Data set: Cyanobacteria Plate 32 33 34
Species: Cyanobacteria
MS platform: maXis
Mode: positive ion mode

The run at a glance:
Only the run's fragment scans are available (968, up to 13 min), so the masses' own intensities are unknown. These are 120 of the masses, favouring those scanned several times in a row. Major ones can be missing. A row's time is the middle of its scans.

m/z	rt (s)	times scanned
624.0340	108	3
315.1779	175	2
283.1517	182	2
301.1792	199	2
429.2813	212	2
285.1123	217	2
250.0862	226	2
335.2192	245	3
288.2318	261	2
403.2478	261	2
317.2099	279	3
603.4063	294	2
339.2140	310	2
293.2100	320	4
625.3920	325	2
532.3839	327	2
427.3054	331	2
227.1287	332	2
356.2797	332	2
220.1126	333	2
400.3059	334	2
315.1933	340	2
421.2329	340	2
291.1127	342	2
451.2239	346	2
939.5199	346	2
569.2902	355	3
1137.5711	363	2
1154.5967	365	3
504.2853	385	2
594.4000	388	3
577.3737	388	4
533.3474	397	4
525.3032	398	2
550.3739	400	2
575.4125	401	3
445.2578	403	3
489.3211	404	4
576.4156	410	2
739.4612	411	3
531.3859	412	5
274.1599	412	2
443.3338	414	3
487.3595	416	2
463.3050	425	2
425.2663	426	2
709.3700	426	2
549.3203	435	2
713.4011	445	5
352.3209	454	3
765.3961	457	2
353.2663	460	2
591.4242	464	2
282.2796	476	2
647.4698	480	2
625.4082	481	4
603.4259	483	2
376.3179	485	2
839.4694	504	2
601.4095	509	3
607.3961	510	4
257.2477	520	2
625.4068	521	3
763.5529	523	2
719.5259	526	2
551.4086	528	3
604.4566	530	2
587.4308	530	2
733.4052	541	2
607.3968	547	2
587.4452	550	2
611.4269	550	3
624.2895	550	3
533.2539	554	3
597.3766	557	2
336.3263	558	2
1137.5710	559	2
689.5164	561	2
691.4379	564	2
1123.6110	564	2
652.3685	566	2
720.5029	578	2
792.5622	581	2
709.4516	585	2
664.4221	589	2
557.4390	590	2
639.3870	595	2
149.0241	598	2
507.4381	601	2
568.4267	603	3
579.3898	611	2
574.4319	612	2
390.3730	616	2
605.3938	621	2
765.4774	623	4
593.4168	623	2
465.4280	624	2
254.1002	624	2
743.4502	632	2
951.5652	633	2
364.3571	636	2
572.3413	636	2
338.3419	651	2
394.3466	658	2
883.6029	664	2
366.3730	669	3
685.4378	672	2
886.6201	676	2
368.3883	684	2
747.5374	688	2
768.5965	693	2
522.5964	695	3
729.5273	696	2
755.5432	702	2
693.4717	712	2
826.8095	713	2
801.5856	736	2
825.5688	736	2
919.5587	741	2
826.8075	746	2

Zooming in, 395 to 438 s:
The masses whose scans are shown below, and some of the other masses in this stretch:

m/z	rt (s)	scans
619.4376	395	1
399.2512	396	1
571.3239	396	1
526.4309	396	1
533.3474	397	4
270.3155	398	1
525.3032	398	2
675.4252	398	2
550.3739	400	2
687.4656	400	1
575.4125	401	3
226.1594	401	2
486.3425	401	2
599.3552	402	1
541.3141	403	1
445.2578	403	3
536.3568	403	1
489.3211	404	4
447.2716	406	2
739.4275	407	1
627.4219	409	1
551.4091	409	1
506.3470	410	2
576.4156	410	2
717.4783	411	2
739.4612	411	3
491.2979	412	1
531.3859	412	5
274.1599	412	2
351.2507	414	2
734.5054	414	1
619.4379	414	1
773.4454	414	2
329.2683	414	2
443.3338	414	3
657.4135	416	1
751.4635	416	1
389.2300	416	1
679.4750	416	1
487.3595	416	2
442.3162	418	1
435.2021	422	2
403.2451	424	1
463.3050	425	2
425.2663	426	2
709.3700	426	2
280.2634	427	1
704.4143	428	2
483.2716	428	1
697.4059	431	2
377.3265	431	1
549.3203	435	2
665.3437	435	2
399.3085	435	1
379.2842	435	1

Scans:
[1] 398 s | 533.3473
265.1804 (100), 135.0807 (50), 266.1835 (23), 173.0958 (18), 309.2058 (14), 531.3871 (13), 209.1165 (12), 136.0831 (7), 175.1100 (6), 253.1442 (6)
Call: Likely CCCCOCCOCC(O)COc1ccc(C(C)(C)c2ccc(OCC(O)COCCCC)cc2)cc1 (C31H48O7, [M+H]+). Confidence 0.71. Likely class: Benzene and substituted derivatives.
Ranked candidates for C31H48O7 [M+H]+:
CCCCOCCOCC(O)COc1ccc(C(C)(C)c2ccc(OCC(O)COCCCC)cc2)cc1 0.71
not listed 0.29
Fragment ions:
135.0807 = C9H11O+
173.0958 = C12H13O+
209.1165 = C12H17O3+
253.1442 = C14H21O4+
265.1804 = C16H25O3+ from *C(C)(C)c1ccc(OCC(O)COCCCC)cc1
309.2058 = C18H29O4+ from *C(C)(C)c1ccc(OCC(O)COCCOCCCC)cc1

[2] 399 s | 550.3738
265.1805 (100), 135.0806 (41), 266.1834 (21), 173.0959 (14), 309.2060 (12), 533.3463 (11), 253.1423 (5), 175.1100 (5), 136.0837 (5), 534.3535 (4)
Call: Appears at about the same time as scan 1, and together they fit one molecule, C31H48O7, as [M+H]+ there and [M+NH4]+ here. Tentatively CCCCOCCOCC(O)COc1ccc(C(C)(C)c2ccc(OCC(O)COCCCC)cc2)cc1 (C31H48O7, [M+NH4]+). Confidence 0.63. Likely class: Benzene and substituted derivatives.
Ranked candidates for C31H48O7 [M+NH4]+:
CCCCOCCOCC(O)COc1ccc(C(C)(C)c2ccc(OCC(O)COCCCC)cc2)cc1 0.63
CC(C)COCCOCC(O)COc1ccc(C(C)(C)c2ccc(OCC(O)COCC(C)C)cc2)cc1 (in silico) 0.03
not listed 0.34
Fragment ions:
135.0806 = C9H11O+
173.0959 = C12H13O+
253.1423 = C14H21O4+
265.1805 = C16H25O3+
309.2060 = C18H29O4+
533.3463 = C31H49O7+ (NH3 lost)

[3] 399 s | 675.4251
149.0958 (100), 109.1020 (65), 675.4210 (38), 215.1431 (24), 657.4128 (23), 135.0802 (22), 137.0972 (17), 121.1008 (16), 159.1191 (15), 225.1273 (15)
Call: C42H59O7+; most likely C42H58O7 as [M+H]+. No structure assigned. Confidence 0.87.
Ranked candidates for C42H58O7 [M+H]+:
CC(=O)OC1CC(C)(C)C(=C=CC(=CC=CC(C)=CC=CC=C(C)C=CC=C(C)C(=O)CC23OC2(C)CC(O)CC3(C)C)CO)C(C)(O)C1 0.09
CC(=O)OCC(C=C=C1C(C)(C)CC(O)CC1(C)O)=CC=CC(C)=CC=CC=C(C)C=CC=C(C)C(=O)CC12OC1(C)CC(O)CC2(C)C (in silico) 0.03
not listed 0.88
Fragment ions:
109.1020 = C8H13+
121.1008 = C9H13+
135.0802 = C9H11O+
149.0958 = C10H13O+
215.1431 = C15H19O+
225.1273 = C16H17O+
657.4128 = C42H57O6+ (H2O lost)
675.4210 = C42H59O7+ (precursor)

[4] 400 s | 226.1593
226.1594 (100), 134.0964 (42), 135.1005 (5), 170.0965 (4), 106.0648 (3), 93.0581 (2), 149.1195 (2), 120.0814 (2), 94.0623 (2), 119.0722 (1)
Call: Ion formula C16H20N+; adduct and structure open. Confidence 0.92.
Fragment ions:
106.0648 = C7H8N+
120.0814 = C8H10N+
134.0964 = C9H12N+ (C7H8 lost)
170.0965 = C12H12N+ (C4H8 lost)
226.1594 = C16H20N+ (precursor)

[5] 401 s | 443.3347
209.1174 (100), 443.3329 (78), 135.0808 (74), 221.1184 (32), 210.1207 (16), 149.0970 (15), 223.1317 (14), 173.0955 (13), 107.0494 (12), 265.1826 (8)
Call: Fragments with one fitting formula: 149.0970 C10H13O+, 135.0808 C9H11O+, 107.0494 C7H7O+. Formula: undetermined. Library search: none.

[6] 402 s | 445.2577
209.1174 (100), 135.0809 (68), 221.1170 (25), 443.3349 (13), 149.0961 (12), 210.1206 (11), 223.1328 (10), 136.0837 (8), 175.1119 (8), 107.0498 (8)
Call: Ion formula probably C26H37O6+. Confidence 0.71.
Fragment ions:
107.0498 = C7H7O+
135.0809 = C9H11O+
149.0961 = C10H13O+
175.1119 = C12H15O+
209.1174 = C12H17O3+
221.1170 = C13H17O3+
223.1328 = C13H19O3+

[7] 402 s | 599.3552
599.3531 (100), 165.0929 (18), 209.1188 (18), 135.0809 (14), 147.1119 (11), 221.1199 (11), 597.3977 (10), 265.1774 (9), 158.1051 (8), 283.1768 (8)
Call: Ion formula probably C33H52NaO8+. This ion alone may not settle the call.

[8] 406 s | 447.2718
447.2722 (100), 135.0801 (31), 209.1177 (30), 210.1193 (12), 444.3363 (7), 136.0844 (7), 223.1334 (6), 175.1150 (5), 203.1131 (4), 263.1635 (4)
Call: Ion formula probably C24H40NaO6+. A better scan would help confirm this. Confidence 0.71.
Fragment ions:
135.0801 = C9H11O+
209.1177 = C12H17O3+
223.1334 = C13H19O3+
263.1635 = C16H23O3+
447.2722 = C24H40NaO6+ (precursor)

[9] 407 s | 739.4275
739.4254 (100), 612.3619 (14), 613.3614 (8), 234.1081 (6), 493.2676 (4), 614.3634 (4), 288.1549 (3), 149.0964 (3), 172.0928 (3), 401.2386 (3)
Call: Ion formula probably C37H64NaO13+. This ion alone may not settle the call. Confidence 0.60.
Fragment ions:
149.0964 = C10H13O+
401.2386 = C17H37O10+
613.3614 = C32H53O11+
739.4254 = C37H64NaO13+ (precursor)

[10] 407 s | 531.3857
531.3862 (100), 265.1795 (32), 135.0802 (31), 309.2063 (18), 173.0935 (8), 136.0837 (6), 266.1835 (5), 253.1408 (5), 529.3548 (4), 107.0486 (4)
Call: Ion formula probably C27H56NaO8+. This ion alone may not settle the call. Confidence 0.64.
Fragment ions:
107.0486 = C7H7O+
135.0802 = C9H11O+
265.1795 = C16H25O3+
531.3862 = C27H56NaO8+ (precursor)

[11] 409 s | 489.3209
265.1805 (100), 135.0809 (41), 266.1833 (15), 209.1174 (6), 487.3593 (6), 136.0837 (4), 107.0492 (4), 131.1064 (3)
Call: C29H45O6+; most likely C29H44O6 as [M+H]+. No structure assigned. Confidence 0.99.
Fragment ions:
135.0809 = C9H11O+
209.1174 = C12H17O3+
265.1805 = C16H25O3+

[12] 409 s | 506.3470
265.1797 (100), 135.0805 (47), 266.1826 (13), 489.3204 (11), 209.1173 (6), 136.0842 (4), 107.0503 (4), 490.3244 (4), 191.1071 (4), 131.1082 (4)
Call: C29H48NO6+; most likely C29H44O6 as [M+NH4]+. No structure assigned. Confidence 1.00. Likely class: Benzene and substituted derivatives.
Fragment ions:
135.0805 = C9H11O+
209.1173 = C12H17O3+
265.1797 = C16H25O3+
489.3204 = C29H45O6+ (NH3 lost)

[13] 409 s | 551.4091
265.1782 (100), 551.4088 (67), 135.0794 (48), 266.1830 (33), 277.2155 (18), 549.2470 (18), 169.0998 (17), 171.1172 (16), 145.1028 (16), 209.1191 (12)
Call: Ion formula probably C36H55O4+. Confidence 0.58.
Fragment ions:
135.0794 = C9H11O+
171.1172 = C13H15+
265.1782 = C16H25O3+
277.2155 = C18H29O2+
551.4088 = C36H55O4+ (precursor)

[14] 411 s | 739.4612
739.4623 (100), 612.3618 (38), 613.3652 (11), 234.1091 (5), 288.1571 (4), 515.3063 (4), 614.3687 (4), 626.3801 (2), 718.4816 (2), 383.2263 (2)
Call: [M+Na]+ of C39H64N4O8; a weak lead is Veraguamide E, C#CCCCC1OC(=O)C(C(C)C)N(C)C(=O)C2CCCN2C(=O)C(C(C)CC)OC(=O)C(C(C)CC)N(C)C(=O)C(C(C)CC)NC(=O)C1C or something close to it. Confidence 0.52. Likely class: Peptidomimetics.

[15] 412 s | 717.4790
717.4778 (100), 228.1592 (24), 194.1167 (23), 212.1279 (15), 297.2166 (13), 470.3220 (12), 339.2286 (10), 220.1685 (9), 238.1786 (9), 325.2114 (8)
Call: Elutes with scan 14, and together they fit one molecule, C39H64N4O8, as [M+Na]+ there and [M+H]+ here. The ion is then C39H65N4O8+.
Ranked candidates for C39H64N4O8 [M+H]+:
Veraguamide E, C#CCCCC1OC(=O)C(C(C)C)N(C)C(=O)C2CCCN2C(=O)C(C(C)CC)OC(=O)C(C(C)CC)N(C)C(=O)C(C(C)CC)NC(=O)C1C 0.32
not listed 0.68
Fragment ions:
194.1167 = C11H16NO2+
212.1279 = C11H18NO3+
220.1685 = C14H22NO+
228.1592 = C12H22NO3+
297.2166 = C16H29N2O3+
325.2114 = C17H29N2O4+
339.2286 = C18H31N2O4+
470.3220 = C24H44N3O6+
717.4778 = C39H65N4O8+ (precursor)

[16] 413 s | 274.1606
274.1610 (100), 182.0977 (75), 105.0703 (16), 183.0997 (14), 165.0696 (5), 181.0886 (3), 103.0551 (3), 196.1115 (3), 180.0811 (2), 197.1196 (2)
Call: Ion formula C20H20N+; adduct and structure open.

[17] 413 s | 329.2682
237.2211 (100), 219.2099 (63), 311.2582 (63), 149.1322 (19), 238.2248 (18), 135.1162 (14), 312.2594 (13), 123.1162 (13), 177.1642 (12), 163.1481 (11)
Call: Likely the lipid MG 16:1 (C19H36O4, [M+H]+). Confidence 0.77.
Fragment ions:
123.1162 = C9H15+
135.1162 = C10H15+
149.1322 = C11H17+
163.1481 = C12H19+
177.1642 = C13H21+
219.2099 = C16H27+
237.2211 = C16H29O+ (C3H8O3 lost)
311.2582 = C19H35O3+ (H2O lost)

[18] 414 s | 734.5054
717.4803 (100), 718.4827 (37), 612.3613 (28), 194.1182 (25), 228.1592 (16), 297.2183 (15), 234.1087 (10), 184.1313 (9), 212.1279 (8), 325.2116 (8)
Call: Appears at about the same time as scan 14, and together they fit one molecule, C39H64N4O8, as [M+Na]+ there and [M+NH4]+ here. So this ion is probably C39H68N5O8+.
Ranked candidates for C39H64N4O8 [M+NH4]+:
Veraguamide E, C#CCCCC1OC(=O)C(C(C)C)N(C)C(=O)C2CCCN2C(=O)C(C(C)CC)OC(=O)C(C(C)CC)N(C)C(=O)C(C(C)CC)NC(=O)C1C 0.31
C#CCCCC1OC(=O)C(C(C)CC)N(C)C(=O)C2CCCN2C(=O)C(C(C)CC)OC(=O)C(C(C)CC)N(C)C(=O)C(C(C)C)NC(=O)C1C 0.05
not listed 0.64
Fragment ions:
194.1182 = C11H16NO2+
212.1279 = C11H18NO3+
228.1592 = C12H22NO3+
234.1087 = C8H16N3O5+
297.2183 = C16H29N2O3+
325.2116 = C17H29N2O4+
717.4803 = C39H65N4O8+ (NH3 lost)

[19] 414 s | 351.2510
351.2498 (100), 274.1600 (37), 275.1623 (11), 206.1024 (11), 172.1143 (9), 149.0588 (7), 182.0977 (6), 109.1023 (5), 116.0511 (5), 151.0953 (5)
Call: Appears at about the same time as scan 17, and together they fit one molecule, C19H36O4, as [M+H]+ there and [M+Na]+ here. That would make the ion C19H36NaO4+.

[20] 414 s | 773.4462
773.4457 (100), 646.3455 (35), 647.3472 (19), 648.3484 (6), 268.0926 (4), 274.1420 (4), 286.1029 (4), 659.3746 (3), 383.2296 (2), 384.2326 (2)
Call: C42H62N4NaO8+; most likely C42H62N4O8 as [M+Na]+. No structure assigned. Confidence 0.94. Likely class: Peptidomimetics.
Ranked candidates for C42H62N4O8 [M+Na]+:
C#CCCCC1OC(=O)C(C(C)CC)N(C)C(=O)C2CCCN2C(=O)C(Cc2ccccc2)OC(=O)C(C(C)CC)N(C)C(=O)C(C(C)C)NC(=O)C1C (in silico) 0.22
not listed 0.78
Fragment ions:
659.3746 = C36H52N4NaO6+
773.4457 = C42H62N4NaO8+ (precursor)

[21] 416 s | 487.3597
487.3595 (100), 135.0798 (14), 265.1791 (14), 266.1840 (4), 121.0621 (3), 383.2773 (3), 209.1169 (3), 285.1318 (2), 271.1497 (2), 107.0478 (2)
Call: Ion formula probably C25H52NaO7+. This ion alone may not settle the call. Confidence 0.61.
Fragment ions:
135.0798 = C9H11O+
209.1169 = C12H17O3+
271.1497 = C12H24NaO5+
487.3595 = C25H52NaO7+ (precursor)

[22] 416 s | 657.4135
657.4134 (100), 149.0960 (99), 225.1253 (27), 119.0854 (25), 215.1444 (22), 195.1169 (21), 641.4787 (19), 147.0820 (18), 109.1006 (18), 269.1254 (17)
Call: Fragments with one fitting formula: 119.0854 C9H11+, 109.1006 C8H13+. Formula: undetermined. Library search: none.

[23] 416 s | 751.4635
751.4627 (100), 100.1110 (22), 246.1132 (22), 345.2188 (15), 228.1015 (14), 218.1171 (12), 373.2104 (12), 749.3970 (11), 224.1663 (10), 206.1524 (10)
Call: Appears at about the same time as scan 20, and the two masses fit one molecule, C42H62N4O8, as [M+Na]+ there and [M+H]+ here. The ion is then C42H63N4O8+.
Fragment ions:
100.1110 = C6H14N+
218.1171 = C13H16NO2+
228.1015 = C14H14NO2+
246.1132 = C14H16NO3+
751.4627 = C42H63N4O8+ (precursor)

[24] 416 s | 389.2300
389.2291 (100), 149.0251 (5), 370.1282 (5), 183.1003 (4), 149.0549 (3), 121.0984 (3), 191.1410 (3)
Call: Ion formula probably C21H34NaO5+.

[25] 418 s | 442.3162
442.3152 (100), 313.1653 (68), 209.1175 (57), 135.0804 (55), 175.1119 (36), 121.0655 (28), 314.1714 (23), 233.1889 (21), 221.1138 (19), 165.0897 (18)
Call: Ion formula probably C24H44NO6+. Confidence 0.73.
Fragment ions:
121.0655 = C8H9O+
135.0804 = C9H11O+
175.1119 = C12H15O+
209.1175 = C12H17O3+
233.1889 = C16H25O+
313.1653 = C16H25O6+
442.3152 = C24H44NO6+ (precursor)

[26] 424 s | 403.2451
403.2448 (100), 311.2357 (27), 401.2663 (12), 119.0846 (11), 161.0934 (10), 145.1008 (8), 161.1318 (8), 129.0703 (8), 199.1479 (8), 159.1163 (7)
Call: Ion formula probably C22H36NaO5+. Confidence 0.58.
Fragment ions:
119.0846 = C9H11+
129.0703 = C10H9+
145.1008 = C11H13+
159.1163 = C12H15+
161.0934 = C9H14NaO+
161.1318 = C12H17+
199.1479 = C15H19+
403.2448 = C22H36NaO5+ (precursor)

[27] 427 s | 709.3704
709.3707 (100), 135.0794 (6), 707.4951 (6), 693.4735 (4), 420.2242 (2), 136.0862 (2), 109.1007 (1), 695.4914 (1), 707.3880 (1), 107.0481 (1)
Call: Fragments with one fitting formula: 136.0862 C7H10N3+, 109.1007 C8H13+. Formula: undetermined. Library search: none.

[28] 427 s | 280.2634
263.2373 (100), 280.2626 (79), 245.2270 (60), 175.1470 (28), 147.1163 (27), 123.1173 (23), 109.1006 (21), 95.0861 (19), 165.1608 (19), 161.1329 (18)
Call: A weak lead: FA 18:2 amide, C18H33NO, [M+H]+. Confidence 0.57.
Fragment ions:
95.0861 = C7H11+
109.1006 = C8H13+
123.1173 = C9H15+
147.1163 = C11H15+
245.2270 = C18H29+ (H2O + NH3 lost)
263.2373 = C18H31O+ (NH3 lost)
280.2626 = C18H34NO+ (precursor)

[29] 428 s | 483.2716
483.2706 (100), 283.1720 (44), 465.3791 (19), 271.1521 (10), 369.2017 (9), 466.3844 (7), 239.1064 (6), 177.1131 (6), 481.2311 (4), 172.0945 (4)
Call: Ion formula C27H40NaO6+; adduct and structure open. This ion alone may not settle the call.

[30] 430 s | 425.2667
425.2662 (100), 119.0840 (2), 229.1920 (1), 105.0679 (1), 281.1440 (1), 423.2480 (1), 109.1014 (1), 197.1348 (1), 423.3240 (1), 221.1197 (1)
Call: Ion formula probably C25H38NaO4+. Confidence 0.65.
Fragment ions:
109.1014 = C8H13+
425.2662 = C25H38NaO4+ (precursor)

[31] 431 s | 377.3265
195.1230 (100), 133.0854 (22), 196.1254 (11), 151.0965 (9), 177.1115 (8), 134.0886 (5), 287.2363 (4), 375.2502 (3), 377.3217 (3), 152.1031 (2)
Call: [M+H]+ of C21H44O5; a weak lead is 2-[2-[2-(2-tridecoxyethoxy)ethoxy]ethoxy]ethanol, CCCCCCCCCCCCCOCCOCCOCCOCCO or something close to it. Confidence 0.57.
Fragment ions:
151.0965 = C6H15O4+
195.1230 = C8H19O5+
377.3217 = C21H45O5+ (precursor)

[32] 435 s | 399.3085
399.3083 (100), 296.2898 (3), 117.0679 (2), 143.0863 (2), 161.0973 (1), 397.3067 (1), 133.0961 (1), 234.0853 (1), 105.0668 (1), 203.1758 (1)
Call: Comes out with scan 31, and together they fit one molecule, C21H44O5, as [M+H]+ there and [M+Na]+ here. The ion is then C21H44NaO5+.

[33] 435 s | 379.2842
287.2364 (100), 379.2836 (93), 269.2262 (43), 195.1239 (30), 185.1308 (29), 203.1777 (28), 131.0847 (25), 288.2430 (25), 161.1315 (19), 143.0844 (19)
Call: C23H39O4+; most likely C23H38O4 as [M+H]+. No structure assigned. Confidence 0.96.
Fragment ions:
131.0847 = C10H11+
143.0844 = C11H11+
161.1315 = C12H17+
269.2262 = C20H29+
287.2364 = C20H31O+ (C3H8O3 lost)
288.2430 = C20H32O+•
379.2836 = C23H39O4+ (precursor)

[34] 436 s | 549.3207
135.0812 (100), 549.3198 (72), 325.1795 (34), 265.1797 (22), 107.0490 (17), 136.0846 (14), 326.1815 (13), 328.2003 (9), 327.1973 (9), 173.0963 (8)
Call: Ion formula probably C34H45O6+. Confidence 0.54.
Fragment ions:
107.0490 = C7H7O+
135.0812 = C9H11O+
173.0963 = C12H13O+
265.1797 = C16H25O3+
325.1795 = C21H25O3+
327.1973 = C21H27O3+
549.3198 = C34H45O6+ (precursor)

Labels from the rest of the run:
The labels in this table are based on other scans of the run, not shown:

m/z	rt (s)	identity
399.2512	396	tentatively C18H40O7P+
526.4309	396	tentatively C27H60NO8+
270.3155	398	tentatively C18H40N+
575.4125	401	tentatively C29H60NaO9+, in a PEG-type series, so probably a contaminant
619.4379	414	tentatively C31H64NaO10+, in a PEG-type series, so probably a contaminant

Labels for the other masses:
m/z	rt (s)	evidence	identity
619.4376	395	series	likely a PEG-type polymer or detergent, one of a series 44.026 Da apart in neutral mass
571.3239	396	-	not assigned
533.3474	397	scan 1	likely CCCCOCCOCC(O)COc1ccc(C(C)(C)c2ccc(OCC(O)COCCCC)cc2)cc1, C31H48O7 [M+H]+, usually a lab contaminant
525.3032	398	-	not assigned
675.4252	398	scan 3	probably C42H58O7 [M+H]+
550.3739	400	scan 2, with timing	probably [M+NH4]+ of the molecule that gives 533.3474 (C31H48O7), usually a lab contaminant
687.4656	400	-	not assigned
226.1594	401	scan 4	C16H20N+
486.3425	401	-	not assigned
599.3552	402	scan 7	tentatively C33H52NaO8+
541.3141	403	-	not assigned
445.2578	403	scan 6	tentatively C26H37O6+
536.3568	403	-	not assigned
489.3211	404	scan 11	probably C29H44O6 [M+H]+
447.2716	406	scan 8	tentatively C24H40NaO6+
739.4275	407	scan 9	tentatively C37H64NaO13+
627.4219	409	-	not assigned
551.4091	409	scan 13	tentatively C36H55O4+
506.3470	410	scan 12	probably C29H44O6 [M+NH4]+
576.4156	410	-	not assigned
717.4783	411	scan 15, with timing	probably [M+H]+ of the molecule that gives 739.4612 (tentatively Veraguamide E or an isomer)
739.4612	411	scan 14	tentatively Veraguamide E or an isomer, C39H64N4O8 [M+Na]+
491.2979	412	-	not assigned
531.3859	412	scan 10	tentatively C27H56NaO8+, in a PEG-type series, so probably a contaminant
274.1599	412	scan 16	probably C20H20N+
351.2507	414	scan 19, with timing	probably [M+Na]+ of the molecule that gives 329.2683 (likely MG 16:1)
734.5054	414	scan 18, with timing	probably [M+NH4]+ of the molecule that gives 739.4612 (tentatively Veraguamide E or an isomer)
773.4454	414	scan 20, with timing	probably [M+Na]+ of the molecule that gives 751.4635 (C42H62N4O8)
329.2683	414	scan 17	likely MG 16:1, C19H36O4 [M+H]+
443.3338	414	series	likely a PEG-type polymer or detergent, one of a series 44.026 Da apart in neutral mass
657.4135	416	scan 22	not assigned
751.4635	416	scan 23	probably C42H62N4O8 [M+H]+
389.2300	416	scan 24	tentatively C21H34NaO5+
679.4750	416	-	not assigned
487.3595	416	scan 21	tentatively C25H52NaO7+, in a PEG-type series, so probably a contaminant
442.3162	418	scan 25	tentatively C24H44NO6+
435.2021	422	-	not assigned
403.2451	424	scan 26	tentatively C22H36NaO5+
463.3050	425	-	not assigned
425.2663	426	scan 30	tentatively C25H38NaO4+
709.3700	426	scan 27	not assigned
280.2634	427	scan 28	tentatively FA 18:2 amide, C18H33NO [M+H]+
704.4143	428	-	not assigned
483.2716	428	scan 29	probably C27H40NaO6+
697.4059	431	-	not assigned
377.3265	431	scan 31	tentatively 2-[2-[2-(2-tridecoxyethoxy)ethoxy]ethoxy]ethanol or an isomer, C21H44O5 [M+H]+, usually a lab contaminant
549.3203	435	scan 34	tentatively C34H45O6+
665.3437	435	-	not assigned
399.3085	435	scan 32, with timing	probably [M+Na]+ of the molecule that gives 377.3265 (C21H44O5), usually a lab contaminant
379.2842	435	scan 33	probably C23H38O4 [M+H]+

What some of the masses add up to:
- At 397 s, 2 masses probably come from one molecule, likely CCCCOCCOCC(O)COc1ccc(C(C)(C)c2ccc(OCC(O)COCCCC)cc2)cc1 (C31H48O7), usually a lab contaminant: 533.3474 [M+H]+ and 550.3739 [M+NH4]+.
- At 411 s, 3 masses probably come from one molecule, tentatively Veraguamide E or an isomer (C39H64N4O8): 739.4612 [M+Na]+, 717.4783 [M+H]+ and 734.5054 [M+NH4]+.
- At 414 s, 2 masses probably come from one molecule, likely MG 16:1 (C19H36O4): 329.2683 [M+H]+ and 351.2507 [M+Na]+.
- At 416 s, 2 masses probably come from one molecule, C42H62N4O8: 751.4635 [M+H]+ and 773.4454 [M+Na]+.
- At 431 s, 2 masses probably come from one molecule, tentatively 2-[2-[2-(2-tridecoxyethoxy)ethoxy]ethoxy]ethanol or an isomer (C21H44O5), usually a lab contaminant: 377.3265 [M+H]+ and 399.3085 [M+Na]+.